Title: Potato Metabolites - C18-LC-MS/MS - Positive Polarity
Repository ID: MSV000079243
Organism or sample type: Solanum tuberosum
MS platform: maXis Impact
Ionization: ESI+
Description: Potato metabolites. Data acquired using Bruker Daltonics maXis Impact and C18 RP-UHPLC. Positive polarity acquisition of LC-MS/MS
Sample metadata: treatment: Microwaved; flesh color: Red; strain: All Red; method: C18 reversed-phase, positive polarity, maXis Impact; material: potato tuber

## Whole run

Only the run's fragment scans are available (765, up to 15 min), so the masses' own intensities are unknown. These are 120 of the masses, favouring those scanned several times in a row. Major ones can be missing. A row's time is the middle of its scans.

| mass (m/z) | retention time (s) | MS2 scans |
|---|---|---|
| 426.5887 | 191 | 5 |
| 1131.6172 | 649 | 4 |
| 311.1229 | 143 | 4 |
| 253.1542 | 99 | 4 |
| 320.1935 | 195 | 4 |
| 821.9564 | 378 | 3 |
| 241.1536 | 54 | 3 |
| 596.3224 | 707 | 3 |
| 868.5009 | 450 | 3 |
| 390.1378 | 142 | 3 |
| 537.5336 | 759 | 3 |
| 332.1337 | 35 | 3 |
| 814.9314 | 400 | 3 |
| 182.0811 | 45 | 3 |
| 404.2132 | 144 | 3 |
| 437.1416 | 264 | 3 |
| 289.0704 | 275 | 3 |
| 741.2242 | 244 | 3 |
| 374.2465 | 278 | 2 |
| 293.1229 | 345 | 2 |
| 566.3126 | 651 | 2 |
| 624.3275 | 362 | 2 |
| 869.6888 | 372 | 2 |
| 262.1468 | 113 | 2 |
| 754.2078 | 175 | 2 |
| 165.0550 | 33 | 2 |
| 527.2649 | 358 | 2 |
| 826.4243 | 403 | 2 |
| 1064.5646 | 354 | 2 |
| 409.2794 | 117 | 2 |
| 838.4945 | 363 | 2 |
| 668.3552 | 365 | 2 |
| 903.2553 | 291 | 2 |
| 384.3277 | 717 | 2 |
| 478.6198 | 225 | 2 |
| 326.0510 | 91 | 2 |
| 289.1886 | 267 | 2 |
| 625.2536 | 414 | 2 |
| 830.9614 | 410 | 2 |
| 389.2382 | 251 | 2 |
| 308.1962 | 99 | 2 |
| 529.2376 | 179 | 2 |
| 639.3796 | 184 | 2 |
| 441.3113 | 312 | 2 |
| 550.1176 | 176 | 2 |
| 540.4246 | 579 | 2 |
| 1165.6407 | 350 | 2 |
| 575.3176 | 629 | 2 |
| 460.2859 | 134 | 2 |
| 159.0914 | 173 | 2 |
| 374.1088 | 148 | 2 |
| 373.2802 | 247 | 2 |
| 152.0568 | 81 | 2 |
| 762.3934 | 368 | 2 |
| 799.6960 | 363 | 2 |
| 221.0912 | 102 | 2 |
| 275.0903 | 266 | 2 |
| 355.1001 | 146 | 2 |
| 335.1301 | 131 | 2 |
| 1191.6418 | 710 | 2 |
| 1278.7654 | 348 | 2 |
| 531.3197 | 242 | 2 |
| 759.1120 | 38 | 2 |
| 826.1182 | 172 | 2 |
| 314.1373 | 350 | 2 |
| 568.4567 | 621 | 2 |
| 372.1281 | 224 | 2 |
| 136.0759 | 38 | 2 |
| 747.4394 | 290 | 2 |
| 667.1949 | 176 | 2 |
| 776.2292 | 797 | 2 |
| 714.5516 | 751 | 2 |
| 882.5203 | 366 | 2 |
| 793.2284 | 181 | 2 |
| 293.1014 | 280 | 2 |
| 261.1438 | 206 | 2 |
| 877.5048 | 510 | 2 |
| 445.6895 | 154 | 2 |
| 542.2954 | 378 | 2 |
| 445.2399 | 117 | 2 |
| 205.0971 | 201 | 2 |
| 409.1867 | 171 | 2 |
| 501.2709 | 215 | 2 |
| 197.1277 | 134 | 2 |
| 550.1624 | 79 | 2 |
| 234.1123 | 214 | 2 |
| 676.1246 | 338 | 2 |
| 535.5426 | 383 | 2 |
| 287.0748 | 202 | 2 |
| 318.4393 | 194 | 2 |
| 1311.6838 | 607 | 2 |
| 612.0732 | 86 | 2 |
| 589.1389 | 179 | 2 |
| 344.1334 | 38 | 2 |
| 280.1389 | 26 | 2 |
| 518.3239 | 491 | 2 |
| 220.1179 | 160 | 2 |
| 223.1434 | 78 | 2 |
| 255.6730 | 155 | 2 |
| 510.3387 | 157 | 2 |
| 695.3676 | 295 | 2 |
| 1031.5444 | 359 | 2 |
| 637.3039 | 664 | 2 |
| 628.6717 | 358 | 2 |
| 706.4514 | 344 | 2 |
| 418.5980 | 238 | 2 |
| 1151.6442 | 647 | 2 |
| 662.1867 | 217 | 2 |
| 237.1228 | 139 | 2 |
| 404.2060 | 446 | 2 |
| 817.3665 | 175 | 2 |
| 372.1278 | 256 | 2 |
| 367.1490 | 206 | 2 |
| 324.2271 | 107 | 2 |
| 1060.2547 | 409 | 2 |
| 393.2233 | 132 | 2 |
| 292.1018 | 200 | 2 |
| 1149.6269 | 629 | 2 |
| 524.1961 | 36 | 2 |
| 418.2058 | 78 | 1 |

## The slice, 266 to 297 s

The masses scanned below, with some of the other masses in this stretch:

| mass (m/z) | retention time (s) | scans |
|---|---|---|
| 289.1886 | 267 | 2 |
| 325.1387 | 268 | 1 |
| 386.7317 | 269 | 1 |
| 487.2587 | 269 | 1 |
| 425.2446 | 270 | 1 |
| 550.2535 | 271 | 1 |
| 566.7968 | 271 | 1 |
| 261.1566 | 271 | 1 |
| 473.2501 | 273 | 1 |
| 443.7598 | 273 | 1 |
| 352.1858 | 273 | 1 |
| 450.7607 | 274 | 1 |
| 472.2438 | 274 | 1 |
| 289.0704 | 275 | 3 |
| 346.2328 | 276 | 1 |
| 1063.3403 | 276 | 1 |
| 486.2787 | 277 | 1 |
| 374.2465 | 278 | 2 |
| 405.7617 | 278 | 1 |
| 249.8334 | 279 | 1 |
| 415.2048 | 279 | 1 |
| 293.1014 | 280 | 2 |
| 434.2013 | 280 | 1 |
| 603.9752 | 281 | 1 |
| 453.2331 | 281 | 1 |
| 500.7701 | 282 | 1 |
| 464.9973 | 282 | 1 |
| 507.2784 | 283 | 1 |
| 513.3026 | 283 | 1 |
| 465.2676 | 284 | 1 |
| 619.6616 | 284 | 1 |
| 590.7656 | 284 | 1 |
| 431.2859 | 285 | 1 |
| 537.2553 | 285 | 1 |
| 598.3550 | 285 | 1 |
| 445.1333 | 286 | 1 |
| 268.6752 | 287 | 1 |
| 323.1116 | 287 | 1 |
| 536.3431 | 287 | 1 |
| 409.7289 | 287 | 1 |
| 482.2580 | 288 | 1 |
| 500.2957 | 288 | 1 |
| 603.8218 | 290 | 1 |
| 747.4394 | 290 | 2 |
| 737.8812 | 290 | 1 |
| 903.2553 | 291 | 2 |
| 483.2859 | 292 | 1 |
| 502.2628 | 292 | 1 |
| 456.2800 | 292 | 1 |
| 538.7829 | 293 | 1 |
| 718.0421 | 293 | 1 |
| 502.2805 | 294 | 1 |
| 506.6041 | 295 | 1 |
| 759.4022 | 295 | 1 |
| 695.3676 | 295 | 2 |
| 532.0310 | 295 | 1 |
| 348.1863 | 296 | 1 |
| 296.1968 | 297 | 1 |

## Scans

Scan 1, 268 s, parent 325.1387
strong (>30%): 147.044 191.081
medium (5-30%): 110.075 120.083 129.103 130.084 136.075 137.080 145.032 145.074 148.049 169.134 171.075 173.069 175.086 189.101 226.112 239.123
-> Best ion formula, uncertain: C15H21N2O6+. This scan alone may not settle the call. (p = 0.80).
Peak formulas, by exact mass:
- 191.081: C10H11N2O2+
- 189.101: C11H13N2O+
- 175.086: C10H11N2O+
- 173.069: C10H9N2O+
- 171.075: C7H11N2O3+
- 169.134: C9H17N2O+
- 147.044: C9H7O2+
- 145.074: C9H9N2+
- 137.080: C5H13O4+
- 136.075: C8H10NO+
- 130.084: C6H12NO2+
Ranked candidates for C15H20N2O6 [M+H]+:
- Quinoxalinedione + 2Methyl +, Cc1cc2[nH]c(=O)c(=O)n(CC(O)C(O)C(O)CO)c2cc1C 0.32
- Cc1cc2[nH]c(=O)c(=O)n(C(O)C(O)C(O)CCO)c2cc1C (in silico) 0.07
- none of these 0.61

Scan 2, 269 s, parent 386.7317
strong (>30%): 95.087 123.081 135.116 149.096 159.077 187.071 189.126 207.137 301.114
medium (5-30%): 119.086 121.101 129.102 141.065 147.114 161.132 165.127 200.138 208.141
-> Small ions: 95.087 C7H11+. No formula scored well. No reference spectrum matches.

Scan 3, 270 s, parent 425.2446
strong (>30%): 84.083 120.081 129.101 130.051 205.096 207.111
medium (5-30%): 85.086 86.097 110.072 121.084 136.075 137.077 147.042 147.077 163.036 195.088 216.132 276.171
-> Small ions: 86.097 C5H12N+. No formula scored well. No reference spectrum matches.

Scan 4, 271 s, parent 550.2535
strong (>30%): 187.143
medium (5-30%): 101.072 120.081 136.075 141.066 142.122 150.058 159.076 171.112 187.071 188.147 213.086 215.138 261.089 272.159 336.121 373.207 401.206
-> Likely formula C22H39N5O9S ([M+H]+, ion C22H40N5O9S+). (p = 0.99).
Peak formulas, by exact mass:
- 215.138: C10H19N2O3+
- 213.086: C9H13N2O4+
- 187.143: C9H19N2O2+
- 187.071: C7H11N2O4+
- 171.112: C8H15N2O2+
- 159.076: C6H11N2O3+
- 150.058: C5H12NO2S+
- 142.122: C8H16NO+
- 141.066: C6H9N2O2+
- 136.075: C8H10NO+
- 101.072: C4H9N2O+

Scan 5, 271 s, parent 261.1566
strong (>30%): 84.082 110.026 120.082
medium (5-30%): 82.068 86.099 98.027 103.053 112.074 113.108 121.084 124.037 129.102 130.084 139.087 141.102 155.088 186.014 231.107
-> Small ions: 113.108 C6H13N2+, 84.082 C5H10N+. No formula scored well. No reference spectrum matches.

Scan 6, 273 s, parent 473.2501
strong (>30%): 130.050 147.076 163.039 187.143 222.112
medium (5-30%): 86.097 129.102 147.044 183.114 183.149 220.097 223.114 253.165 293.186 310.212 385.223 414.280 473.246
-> Precursor loses C6H12O6 to 293.186. Small ions: 86.097 C5H12N+. No formula scored well. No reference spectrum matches.

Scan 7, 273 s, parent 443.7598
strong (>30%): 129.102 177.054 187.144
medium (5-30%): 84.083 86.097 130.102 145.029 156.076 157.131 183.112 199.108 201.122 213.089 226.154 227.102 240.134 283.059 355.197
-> Small ions: 86.097 C5H12N+. No formula scored well. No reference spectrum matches.

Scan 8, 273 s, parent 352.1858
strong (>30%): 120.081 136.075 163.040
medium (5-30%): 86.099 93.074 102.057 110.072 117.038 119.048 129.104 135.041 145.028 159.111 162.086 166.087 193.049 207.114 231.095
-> Likely formula C17H25N3O5 ([M+H]+, ion C17H26N3O5+). This scan alone may not settle the call. (p = 0.92).
Peak formulas, by exact mass:
- 231.095: C9H15N2O5+
- 207.114: C11H15N2O2+
- 193.049: C10H9O4+
- 166.087: C9H12NO2+
- 163.040: C9H7O3+
- 162.086: C5H12N3O3+
- 159.111: C7H15N2O2+
- 145.028: C9H5O2+
- 136.075: C8H10NO+
- 135.041: C3H7N2O4+
- 119.048: C8H7O+
- 110.072: C5H8N3+
Ranked candidates for C17H25N3O5 [M+H]+:
- Val-Ser-Phe, CC(C)C(N)C(=O)NC(CO)C(=O)NC(Cc1ccccc1)C(=O)O 0.44
- Ser-Val-Phe, CC(C)C(NC(=O)C(N)CO)C(=O)NC(Cc1ccccc1)C(=O)O 0.08
- none of these 0.48

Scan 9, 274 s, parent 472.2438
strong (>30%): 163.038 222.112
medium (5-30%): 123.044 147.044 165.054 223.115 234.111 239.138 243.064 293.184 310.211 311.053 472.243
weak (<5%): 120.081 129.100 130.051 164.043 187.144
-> [M+H]+ of C25H33N3O6; best candidate, uncertain: O=C(C=Cc1ccc(O)c(O)c1)NCCCCNCCCNC(=O)CCc1ccc(O)c(O)c1. (p = 0.59). Likely class: Phenols.
Peak formulas, by exact mass:
- 472.243: precursor
- 310.211: C16H28N3O3+
- 293.184: C16H25N2O3+
- 243.064: C14H11O4+
- 239.138: C12H19N2O3+
- 234.111: C13H16NO3+
- 222.112: C12H16NO3+
- 165.054: C9H9O3+
- 163.038: C9H7O3+
- 147.044: C9H7O2+
- 123.044: C7H7O2+
Ranked candidates for C25H33N3O6 [M+H]+:
- O=C(C=Cc1ccc(O)c(O)c1)NCCCCNCCCNC(=O)CCc1ccc(O)c(O)c1 0.59
- none of these 0.41

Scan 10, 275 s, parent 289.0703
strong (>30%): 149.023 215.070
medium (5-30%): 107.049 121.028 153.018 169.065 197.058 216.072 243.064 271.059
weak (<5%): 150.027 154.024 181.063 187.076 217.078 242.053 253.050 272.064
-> Composition C15H13O6+; not identified further. This ion alone may not settle the call. (p = 0.90).
Peak formulas, by exact mass:
- 271.059: C15H11O5+ (H2O lost)
- 243.064: C14H11O4+ (CH2O2 lost)
- 215.070: C13H11O3+ (C2H2O3 lost)
- 197.058: C13H9O2+ (C2H4O4 lost)
- 187.076: C12H11O2+
- 181.063: C13H9O+
- 169.065: C12H9O+
- 153.018: C7H5O4+
- 149.023: C8H5O3+
- 121.028: C7H5O2+
- 107.049: C7H7O+

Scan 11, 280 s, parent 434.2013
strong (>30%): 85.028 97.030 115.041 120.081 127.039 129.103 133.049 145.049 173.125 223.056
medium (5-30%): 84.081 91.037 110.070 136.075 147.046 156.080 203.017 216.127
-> Best ion formula, uncertain: C19H32NO10+. (p = 0.53).
Peak formulas, by exact mass:
- 203.017: C7H7O7+
- 156.080: C11H10N+
- 145.049: C6H9O4+
- 133.049: C5H9O4+
- 127.039: C6H7O3+
- 97.030: C5H5O2+
- 85.028: C4H5O2+

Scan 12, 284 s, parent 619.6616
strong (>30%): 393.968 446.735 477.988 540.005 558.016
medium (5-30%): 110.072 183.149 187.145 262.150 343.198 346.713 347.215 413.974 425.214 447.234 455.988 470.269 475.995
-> Reads as inorganic or metal-containing ion. This scan alone may not settle the call. (p = 0.78)

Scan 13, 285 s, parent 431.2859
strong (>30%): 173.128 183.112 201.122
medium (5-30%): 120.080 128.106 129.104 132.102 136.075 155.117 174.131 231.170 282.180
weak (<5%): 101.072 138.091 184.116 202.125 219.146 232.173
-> Likely formula C20H38N4O6 ([M+H]+, ion C20H39N4O6+). (p = 0.98).
Peak formulas, by exact mass:
- 282.180: C14H24N3O3+
- 231.170: C11H23N2O3+
- 201.122: C9H17N2O3+
- 183.112: C9H15N2O2+
- 173.128: C8H17N2O2+
- 155.117: C8H15N2O+
- 136.075: C8H10NO+
- 132.102: C6H14NO2+
- 128.106: C7H14NO+
- 101.072: C4H9N2O+

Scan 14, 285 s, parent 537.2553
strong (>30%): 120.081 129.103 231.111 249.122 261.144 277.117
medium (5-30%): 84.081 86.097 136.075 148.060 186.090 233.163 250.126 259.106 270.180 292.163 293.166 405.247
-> Likely formula C25H36N4O9 ([M+H]+, ion C25H37N4O9+). (p = 0.98). Likely class: Polypeptides.
Peak formulas, by exact mass:
- 292.163: C15H22N3O3+
- 270.180: C13H24N3O3+
- 261.144: C11H21N2O5+
- 249.122: C13H17N2O3+
- 186.090: C12H12NO+
- 148.060: C5H10NO4+
- 136.075: C8H10NO+
- 86.097: C5H12N+
- 84.081: C5H10N+

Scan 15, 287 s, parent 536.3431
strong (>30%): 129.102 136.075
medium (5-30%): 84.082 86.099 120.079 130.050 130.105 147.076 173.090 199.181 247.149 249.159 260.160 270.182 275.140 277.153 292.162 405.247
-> Likely formula C27H45N5O6 ([M+H]+, ion C27H46N5O6+). (p = 0.81). Likely class: Polypeptides.
Peak formulas, by exact mass:
- 405.247: C21H33N4O4+
- 275.140: C15H19N2O3+
- 260.160: C11H22N3O4+
- 249.159: C14H21N2O2+
- 247.149: C19H19+
- 199.181: C11H23N2O+
- 147.076: C5H11N2O3+
- 136.075: C8H10NO+
- 130.050: C5H8NO3+
- 84.082: C5H10N+

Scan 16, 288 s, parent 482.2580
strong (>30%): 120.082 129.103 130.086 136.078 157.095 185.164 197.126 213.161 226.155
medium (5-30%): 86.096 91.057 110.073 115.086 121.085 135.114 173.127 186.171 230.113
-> Small ions: 115.086 C5H11N2O+, 86.096 C5H12N+. No formula scored well. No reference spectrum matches.

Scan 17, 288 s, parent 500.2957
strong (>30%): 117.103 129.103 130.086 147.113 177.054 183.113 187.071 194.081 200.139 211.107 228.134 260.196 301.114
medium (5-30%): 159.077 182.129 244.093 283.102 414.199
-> Small ions: 117.103 C5H13N2O+. No formula scored well. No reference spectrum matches.

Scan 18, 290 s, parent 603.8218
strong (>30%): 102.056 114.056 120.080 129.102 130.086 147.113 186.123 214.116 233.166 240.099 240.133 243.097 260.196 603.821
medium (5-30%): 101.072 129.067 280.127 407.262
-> Small ions: 114.056 C5H8NO2+, 102.056 C4H8NO2+, 101.072 C4H9N2O+. No formula scored well. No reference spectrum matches.

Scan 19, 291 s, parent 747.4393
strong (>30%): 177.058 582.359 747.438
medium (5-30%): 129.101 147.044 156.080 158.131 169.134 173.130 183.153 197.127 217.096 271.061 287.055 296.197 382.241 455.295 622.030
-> Likely formula C36H58N8O9 ([M+H]+, ion C36H59N8O9+). (p = 0.88). Likely class: Carboxylic acids and derivatives. This scan alone may not settle the call.
Peak formulas, by exact mass:
- 747.438: precursor
- 296.197: C15H26N3O3+
- 173.130: C8H17N2O2+
- 169.134: C9H17N2O+
- 156.080: C11H10N+
- 147.044: C9H7O2+

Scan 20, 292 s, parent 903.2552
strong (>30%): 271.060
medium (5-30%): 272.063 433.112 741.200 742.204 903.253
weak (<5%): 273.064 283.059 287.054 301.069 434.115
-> Likely formula C42H47O22 ([M]+, ion C42H47O22+). (p = 0.92). Likely class: Flavonoids.
Peak formulas, by exact mass:
- 903.253: precursor
- 741.200: C36H37O17+
- 433.112: C21H21O10+
- 271.060: C15H11O5+
Ranked candidates:
- O=C(C=Cc1ccc(O)cc1)OCC1OC(Oc2cc3c(OC4OC(CO)C(O)C(O)C4O)cc(=O)cc-3oc2-c2ccc(O)cc2)C(OC2OC(CO)C(O)C(O)C2O)C(O)C1O as [M+H]+ 0.05
- O=C(C=Cc1ccc(O)cc1)OCC1OC(OC2C(Oc3cc4c(OC5OC(CO)C(O)C(O)C5O)cc(O)cc4[o+]c3-c3ccc(O)cc3)OC(CO)C(O)C2O)C(O)C(O)C1O as [M]+ 0.05
- none of these 0.90

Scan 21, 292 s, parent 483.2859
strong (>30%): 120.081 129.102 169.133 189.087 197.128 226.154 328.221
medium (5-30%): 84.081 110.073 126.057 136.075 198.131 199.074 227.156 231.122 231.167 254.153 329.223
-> Small ions: 84.081 C5H10N+. No formula scored well. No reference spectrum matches.

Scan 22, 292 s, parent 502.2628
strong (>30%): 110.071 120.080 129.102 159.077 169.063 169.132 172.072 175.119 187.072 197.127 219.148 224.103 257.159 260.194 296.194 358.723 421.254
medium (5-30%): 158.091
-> No formula scored well. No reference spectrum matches.

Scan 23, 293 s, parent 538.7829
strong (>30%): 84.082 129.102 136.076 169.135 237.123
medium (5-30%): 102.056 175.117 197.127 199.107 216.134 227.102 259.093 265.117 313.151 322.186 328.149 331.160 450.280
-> Small ions: 102.056 C4H8NO2+, 84.082 C5H10N+. No formula scored well. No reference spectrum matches.

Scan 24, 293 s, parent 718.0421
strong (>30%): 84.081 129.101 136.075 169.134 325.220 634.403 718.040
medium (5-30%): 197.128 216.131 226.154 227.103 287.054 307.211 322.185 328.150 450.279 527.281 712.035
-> Small ions: 84.081 C5H10N+. No formula scored well. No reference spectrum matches.

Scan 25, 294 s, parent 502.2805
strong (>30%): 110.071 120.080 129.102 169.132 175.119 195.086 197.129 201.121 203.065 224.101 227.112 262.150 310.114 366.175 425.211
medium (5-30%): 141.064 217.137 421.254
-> No formula scored well. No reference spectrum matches.

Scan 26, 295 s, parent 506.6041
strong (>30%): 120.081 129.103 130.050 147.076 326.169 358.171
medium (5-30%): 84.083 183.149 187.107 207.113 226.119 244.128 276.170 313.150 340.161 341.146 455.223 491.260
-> No formula scored well. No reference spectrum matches.

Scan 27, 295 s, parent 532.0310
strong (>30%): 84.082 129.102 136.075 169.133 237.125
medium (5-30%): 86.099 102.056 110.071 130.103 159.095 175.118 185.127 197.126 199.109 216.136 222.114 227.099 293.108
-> Small ions: 102.056 C4H8NO2+, 84.082 C5H10N+. No formula scored well. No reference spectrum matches.

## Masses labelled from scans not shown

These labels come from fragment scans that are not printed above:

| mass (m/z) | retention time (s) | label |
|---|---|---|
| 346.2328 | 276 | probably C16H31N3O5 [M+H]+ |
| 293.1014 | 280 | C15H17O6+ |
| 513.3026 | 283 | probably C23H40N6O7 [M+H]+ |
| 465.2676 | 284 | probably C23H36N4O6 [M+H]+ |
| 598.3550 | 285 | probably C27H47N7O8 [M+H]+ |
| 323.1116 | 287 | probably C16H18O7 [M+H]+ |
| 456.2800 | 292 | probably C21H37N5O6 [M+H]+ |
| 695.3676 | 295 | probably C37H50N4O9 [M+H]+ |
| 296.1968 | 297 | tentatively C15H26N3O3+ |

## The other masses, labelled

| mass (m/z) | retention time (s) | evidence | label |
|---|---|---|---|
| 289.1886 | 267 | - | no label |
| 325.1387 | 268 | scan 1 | tentatively C15H21N2O6+ |
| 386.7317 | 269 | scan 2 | no label |
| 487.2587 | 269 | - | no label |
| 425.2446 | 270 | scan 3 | no label |
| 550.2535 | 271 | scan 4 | probably C22H39N5O9S [M+H]+ |
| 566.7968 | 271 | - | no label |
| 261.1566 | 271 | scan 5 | no label |
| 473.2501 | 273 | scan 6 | no label |
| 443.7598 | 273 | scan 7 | no label |
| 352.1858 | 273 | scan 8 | probably C17H25N3O5 [M+H]+ |
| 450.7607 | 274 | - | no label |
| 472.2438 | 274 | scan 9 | tentatively O=C(C=Cc1ccc(O)c(O)c1)NCCCCNCCCNC(=O)CCc1ccc(O)c(O)c1, C25H33N3O6 [M+H]+ |
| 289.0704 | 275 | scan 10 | probably C15H13O6+ |
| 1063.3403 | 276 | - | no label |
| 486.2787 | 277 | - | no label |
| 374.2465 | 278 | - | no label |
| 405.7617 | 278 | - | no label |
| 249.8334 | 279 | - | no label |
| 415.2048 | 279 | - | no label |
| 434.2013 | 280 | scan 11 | tentatively C19H32NO10+ |
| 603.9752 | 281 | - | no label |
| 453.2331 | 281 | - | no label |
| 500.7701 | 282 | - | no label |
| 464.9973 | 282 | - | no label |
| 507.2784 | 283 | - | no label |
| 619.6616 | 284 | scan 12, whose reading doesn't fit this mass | no label |
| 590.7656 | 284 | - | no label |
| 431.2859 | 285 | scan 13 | probably C20H38N4O6 [M+H]+ |
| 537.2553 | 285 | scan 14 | probably C25H36N4O9 [M+H]+ |
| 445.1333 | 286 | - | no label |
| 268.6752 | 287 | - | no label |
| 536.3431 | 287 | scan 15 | probably C27H45N5O6 [M+H]+ |
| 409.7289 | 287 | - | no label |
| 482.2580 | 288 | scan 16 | no label |
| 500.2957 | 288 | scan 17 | no label |
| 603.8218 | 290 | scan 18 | no label |
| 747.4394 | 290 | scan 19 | probably C36H58N8O9 [M+H]+ |
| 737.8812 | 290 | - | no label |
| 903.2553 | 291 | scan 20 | probably C42H47O22 [M]+ |
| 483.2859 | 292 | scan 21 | no label |
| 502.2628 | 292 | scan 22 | no label |
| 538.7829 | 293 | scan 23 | no label |
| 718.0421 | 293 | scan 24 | no label |
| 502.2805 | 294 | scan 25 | no label |
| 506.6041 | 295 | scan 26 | no label |
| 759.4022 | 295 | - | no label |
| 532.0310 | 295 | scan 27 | no label |
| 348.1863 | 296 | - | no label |